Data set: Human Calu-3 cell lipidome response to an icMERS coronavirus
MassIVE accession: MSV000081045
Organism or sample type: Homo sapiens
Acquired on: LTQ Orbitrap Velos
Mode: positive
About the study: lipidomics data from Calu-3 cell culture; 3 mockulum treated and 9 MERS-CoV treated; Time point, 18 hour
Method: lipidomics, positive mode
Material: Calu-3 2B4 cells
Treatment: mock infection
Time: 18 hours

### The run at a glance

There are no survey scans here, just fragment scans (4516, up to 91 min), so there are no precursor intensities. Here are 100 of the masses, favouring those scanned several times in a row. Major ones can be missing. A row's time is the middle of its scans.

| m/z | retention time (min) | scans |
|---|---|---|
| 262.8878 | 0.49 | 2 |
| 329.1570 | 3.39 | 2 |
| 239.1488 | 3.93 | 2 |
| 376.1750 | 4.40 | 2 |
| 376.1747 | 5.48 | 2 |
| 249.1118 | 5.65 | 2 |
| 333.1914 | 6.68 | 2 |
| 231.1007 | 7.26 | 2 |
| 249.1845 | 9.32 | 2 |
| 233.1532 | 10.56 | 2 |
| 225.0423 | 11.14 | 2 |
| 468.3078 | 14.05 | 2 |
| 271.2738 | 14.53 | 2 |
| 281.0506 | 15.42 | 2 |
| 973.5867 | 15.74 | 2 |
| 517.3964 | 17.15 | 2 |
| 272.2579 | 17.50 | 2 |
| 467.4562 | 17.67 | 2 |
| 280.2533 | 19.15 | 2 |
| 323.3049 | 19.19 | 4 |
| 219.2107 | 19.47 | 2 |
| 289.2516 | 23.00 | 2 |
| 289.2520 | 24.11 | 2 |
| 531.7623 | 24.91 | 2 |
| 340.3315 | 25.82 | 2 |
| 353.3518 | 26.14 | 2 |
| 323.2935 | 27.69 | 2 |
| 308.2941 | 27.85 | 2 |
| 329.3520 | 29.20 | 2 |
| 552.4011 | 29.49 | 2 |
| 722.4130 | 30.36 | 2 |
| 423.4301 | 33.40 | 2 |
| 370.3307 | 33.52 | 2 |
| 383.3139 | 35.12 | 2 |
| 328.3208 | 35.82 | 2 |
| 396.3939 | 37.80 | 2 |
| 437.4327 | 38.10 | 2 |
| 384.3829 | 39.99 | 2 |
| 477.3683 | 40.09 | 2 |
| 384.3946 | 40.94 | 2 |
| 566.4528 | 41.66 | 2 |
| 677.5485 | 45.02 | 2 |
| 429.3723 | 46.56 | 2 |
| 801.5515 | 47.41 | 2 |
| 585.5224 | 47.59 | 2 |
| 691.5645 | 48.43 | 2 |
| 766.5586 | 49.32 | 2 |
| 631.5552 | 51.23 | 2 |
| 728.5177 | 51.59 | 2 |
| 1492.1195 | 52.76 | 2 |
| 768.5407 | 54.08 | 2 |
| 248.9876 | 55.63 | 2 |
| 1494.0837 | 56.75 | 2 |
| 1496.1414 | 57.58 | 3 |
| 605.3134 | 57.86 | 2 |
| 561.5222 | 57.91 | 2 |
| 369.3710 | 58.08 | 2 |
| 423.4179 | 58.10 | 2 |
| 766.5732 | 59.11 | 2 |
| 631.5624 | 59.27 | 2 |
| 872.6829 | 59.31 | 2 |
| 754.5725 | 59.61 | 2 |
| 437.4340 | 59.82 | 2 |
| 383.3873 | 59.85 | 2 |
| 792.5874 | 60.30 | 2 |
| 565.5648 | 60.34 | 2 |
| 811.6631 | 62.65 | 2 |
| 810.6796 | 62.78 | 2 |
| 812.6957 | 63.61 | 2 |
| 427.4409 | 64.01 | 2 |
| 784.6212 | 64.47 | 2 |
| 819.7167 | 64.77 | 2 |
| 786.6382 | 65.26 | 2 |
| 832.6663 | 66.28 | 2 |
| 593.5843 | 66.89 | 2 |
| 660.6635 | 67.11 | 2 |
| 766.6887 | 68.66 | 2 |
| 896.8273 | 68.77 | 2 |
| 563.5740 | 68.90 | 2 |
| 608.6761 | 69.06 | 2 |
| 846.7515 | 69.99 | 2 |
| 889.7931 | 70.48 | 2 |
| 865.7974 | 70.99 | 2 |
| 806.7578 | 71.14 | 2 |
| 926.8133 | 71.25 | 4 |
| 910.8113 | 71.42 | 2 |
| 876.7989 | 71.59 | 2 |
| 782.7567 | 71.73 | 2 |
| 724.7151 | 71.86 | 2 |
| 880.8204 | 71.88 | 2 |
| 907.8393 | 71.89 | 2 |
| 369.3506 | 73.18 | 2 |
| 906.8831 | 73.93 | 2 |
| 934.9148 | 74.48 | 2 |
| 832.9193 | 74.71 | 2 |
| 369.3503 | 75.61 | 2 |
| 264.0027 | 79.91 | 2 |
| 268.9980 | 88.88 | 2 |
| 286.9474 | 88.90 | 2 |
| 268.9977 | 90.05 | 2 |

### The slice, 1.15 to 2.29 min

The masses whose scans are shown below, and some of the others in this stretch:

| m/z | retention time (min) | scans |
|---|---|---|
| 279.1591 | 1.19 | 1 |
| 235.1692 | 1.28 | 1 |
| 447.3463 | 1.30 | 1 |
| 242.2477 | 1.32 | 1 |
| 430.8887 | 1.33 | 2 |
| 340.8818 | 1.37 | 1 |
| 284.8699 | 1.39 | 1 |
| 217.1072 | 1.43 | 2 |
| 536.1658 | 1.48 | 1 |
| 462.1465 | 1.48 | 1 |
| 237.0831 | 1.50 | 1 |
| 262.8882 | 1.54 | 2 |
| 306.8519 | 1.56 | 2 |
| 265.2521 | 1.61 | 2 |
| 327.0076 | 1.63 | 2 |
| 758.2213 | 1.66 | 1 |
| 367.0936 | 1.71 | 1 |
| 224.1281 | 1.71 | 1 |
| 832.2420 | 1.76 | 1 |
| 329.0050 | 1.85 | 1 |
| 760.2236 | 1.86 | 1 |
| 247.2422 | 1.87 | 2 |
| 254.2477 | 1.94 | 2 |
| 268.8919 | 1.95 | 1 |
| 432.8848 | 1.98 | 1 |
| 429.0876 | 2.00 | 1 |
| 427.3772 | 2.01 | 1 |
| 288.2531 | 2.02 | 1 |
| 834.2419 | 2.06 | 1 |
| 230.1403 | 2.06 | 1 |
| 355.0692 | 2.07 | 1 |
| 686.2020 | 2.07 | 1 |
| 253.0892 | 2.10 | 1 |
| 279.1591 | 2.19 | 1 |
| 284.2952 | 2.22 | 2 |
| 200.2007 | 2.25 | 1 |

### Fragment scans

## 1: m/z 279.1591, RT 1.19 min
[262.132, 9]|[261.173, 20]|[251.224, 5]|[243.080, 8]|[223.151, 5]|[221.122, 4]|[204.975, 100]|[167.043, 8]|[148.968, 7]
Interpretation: Ion formula C16H23O4+; adduct and structure open. A better scan would help confirm this.

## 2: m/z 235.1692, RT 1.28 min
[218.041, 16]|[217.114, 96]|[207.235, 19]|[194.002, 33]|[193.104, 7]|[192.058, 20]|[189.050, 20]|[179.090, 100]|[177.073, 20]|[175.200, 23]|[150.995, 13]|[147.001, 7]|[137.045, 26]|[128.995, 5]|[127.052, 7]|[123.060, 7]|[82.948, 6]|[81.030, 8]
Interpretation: Tentative composition C15H23O2+. A better scan would help confirm this. Much of the strong signal is not assigned to this ion.

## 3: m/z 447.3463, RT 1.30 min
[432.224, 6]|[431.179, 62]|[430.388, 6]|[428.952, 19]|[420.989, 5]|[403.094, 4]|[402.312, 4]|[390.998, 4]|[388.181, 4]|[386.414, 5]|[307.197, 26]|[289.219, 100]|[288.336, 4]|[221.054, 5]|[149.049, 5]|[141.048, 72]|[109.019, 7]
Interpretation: Tentative composition C28H47O4+. A better scan would help confirm this. Much of the strong signal is not assigned to this ion.

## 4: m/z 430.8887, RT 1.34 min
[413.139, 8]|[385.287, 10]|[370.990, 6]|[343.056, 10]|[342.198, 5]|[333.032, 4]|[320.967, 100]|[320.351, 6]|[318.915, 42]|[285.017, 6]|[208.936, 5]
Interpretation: Likely inorganic or metal-containing ion. A better scan would help confirm this. Confidence 0.77.

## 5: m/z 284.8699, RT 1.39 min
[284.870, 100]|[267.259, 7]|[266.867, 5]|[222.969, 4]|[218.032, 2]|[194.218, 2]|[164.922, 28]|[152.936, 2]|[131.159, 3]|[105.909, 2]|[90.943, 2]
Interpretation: Likely inorganic or metal-containing ion. Confidence 0.65.

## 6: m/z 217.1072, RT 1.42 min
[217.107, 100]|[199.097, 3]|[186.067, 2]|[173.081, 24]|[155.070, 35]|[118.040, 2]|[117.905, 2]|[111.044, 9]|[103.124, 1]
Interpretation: Formula candidates: C10H17O5+ 0.86. Top candidate: [M+H]+ of C10H16O5. Under C10H17O5+: peaks explained: 199.097 C10H15O4+, 173.081 C8H13O4+, 155.070 C8H11O3+, 111.044 C6H7O2+. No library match.

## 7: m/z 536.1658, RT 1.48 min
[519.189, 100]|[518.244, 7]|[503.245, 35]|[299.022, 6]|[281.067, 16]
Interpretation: Likely siloxane background ion. A better scan would help confirm this. Confidence 0.83.

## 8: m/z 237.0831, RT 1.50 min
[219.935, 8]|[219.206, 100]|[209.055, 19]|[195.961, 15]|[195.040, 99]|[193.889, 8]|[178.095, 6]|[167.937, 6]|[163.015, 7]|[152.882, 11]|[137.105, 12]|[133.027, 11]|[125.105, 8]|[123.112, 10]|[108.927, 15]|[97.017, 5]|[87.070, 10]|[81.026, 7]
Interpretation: Likely inorganic or metal-containing ion. A better scan would help confirm this. Confidence 0.91.

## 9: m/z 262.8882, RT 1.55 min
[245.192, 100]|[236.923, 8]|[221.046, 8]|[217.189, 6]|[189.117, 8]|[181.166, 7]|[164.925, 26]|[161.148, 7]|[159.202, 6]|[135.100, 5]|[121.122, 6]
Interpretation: Likely inorganic or metal-containing ion. A better scan would help confirm this. Confidence 0.78.

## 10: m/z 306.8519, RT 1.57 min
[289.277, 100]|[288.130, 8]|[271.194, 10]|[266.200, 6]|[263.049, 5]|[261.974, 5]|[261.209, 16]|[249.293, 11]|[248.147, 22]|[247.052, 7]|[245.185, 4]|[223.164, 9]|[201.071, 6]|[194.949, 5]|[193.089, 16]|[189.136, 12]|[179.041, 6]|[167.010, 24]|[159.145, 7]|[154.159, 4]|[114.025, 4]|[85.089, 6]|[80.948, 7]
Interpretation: Likely inorganic or metal-containing ion. A better scan would help confirm this. Confidence 0.78.

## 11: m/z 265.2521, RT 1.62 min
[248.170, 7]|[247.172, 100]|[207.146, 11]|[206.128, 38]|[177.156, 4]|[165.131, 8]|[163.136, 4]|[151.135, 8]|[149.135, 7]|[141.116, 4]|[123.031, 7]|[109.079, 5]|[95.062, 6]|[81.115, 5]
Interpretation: Ion formula C18H33O+; adduct and structure open. A better scan would help confirm this. Much of the strong signal is not assigned to this ion.

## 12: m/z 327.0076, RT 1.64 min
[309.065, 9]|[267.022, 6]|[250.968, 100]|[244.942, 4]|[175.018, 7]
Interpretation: Ion formula C9H19Cl3O4P+; adduct and structure open. A better scan would help confirm this. Much of the strong signal is not assigned to this ion.

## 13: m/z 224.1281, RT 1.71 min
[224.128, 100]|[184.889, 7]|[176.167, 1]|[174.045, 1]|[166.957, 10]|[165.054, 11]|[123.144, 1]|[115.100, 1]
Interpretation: Tentative composition C12H18NO3+. A better scan would help confirm this.

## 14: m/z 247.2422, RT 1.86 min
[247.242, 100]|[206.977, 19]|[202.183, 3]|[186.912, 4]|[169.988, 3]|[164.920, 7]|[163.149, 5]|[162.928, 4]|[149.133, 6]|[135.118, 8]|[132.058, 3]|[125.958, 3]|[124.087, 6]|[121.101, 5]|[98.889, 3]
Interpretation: Low-mass fragments fit 149.133 C11H17+, 121.101 C9H13+. Formula: undetermined. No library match.

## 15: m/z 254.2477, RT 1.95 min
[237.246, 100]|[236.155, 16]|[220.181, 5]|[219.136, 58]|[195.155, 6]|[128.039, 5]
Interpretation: Tentative composition C16H32NO+. Confidence 0.53.

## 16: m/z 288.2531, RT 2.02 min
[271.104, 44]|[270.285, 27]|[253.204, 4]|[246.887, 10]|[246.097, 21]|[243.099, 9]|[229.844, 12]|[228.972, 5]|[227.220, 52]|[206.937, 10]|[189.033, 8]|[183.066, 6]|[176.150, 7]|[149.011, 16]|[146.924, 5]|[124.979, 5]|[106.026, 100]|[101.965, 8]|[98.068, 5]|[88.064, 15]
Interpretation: Tentative composition C16H34NO3+. A better scan would help confirm this. Much of the strong signal is not assigned to this ion.

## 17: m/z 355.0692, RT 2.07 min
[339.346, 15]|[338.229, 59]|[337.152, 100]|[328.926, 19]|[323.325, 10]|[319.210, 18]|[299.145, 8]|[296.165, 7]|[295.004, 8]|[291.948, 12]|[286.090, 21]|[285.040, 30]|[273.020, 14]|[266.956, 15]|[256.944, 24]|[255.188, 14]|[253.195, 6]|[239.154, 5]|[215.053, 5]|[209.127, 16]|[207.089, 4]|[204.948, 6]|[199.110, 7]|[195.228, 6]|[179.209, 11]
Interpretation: Likely siloxane background ion. A better scan would help confirm this. Confidence 0.93.

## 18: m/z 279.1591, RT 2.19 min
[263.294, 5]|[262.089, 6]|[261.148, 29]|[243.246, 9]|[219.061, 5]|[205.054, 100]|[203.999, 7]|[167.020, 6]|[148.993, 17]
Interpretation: Tentative composition C16H23O4+. A better scan would help confirm this.

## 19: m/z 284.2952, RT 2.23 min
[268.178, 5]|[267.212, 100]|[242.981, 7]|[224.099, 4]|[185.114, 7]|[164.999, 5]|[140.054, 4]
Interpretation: Tentative composition C18H38NO+. A better scan would help confirm this.

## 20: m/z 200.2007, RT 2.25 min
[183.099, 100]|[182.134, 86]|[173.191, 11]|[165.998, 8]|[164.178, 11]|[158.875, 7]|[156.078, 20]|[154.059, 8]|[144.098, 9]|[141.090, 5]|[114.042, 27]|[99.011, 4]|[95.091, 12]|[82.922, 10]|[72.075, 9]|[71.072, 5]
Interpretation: Tentative composition C12H26NO+. Much of the strong signal is not assigned to this ion.

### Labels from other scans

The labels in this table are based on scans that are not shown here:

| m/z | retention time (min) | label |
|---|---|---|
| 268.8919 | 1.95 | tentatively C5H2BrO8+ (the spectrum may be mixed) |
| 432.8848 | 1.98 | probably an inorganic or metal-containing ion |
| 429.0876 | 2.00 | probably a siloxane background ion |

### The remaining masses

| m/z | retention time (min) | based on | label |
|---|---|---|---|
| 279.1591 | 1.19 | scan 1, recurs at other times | probably C16H23O4+ (perhaps background, or a peak's tail) |
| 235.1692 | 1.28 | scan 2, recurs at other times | tentatively C15H23O2+ (the spectrum may be mixed) (perhaps background, or a peak's tail) |
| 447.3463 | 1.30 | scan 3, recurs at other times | tentatively C28H47O4+ (the spectrum may be mixed) (perhaps background, or a peak's tail) |
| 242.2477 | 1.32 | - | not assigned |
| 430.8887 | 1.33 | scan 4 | probably an inorganic or metal-containing ion |
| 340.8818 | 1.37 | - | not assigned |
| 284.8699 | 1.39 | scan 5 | probably an inorganic or metal-containing ion |
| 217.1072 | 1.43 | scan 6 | not assigned |
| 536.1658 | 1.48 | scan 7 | probably a siloxane background ion |
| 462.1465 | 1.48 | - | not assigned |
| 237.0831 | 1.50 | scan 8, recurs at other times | probably an inorganic or metal-containing ion (perhaps background, or a peak's tail) |
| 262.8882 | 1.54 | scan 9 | probably an inorganic or metal-containing ion |
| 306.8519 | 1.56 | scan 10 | probably an inorganic or metal-containing ion |
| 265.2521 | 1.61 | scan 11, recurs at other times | probably C18H33O+ (the spectrum may be mixed) (perhaps background, or a peak's tail) |
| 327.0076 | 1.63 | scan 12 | probably C9H19Cl3O4P+ (the spectrum may be mixed) |
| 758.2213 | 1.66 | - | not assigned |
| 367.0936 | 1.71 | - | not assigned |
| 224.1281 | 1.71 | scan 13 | tentatively C12H18NO3+ |
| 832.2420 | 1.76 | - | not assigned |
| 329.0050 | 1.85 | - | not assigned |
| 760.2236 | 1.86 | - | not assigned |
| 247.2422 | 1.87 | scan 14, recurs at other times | not assigned (perhaps background, or a peak's tail) |
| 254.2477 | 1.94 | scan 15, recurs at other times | tentatively C16H32NO+ (perhaps background, or a peak's tail) |
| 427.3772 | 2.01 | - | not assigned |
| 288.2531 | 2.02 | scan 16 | tentatively C16H34NO3+ (the spectrum may be mixed) |
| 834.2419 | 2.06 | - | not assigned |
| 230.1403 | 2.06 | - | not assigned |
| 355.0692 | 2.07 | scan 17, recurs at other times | probably a siloxane background ion (perhaps background, or a peak's tail) |
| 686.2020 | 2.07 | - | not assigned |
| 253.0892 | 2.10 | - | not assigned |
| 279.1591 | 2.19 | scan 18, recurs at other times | tentatively C16H23O4+ (perhaps background, or a peak's tail) |
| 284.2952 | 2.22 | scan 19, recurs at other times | tentatively C18H38NO+ (perhaps background, or a peak's tail) |
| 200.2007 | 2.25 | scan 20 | tentatively C12H26NO+ (the spectrum may be mixed) |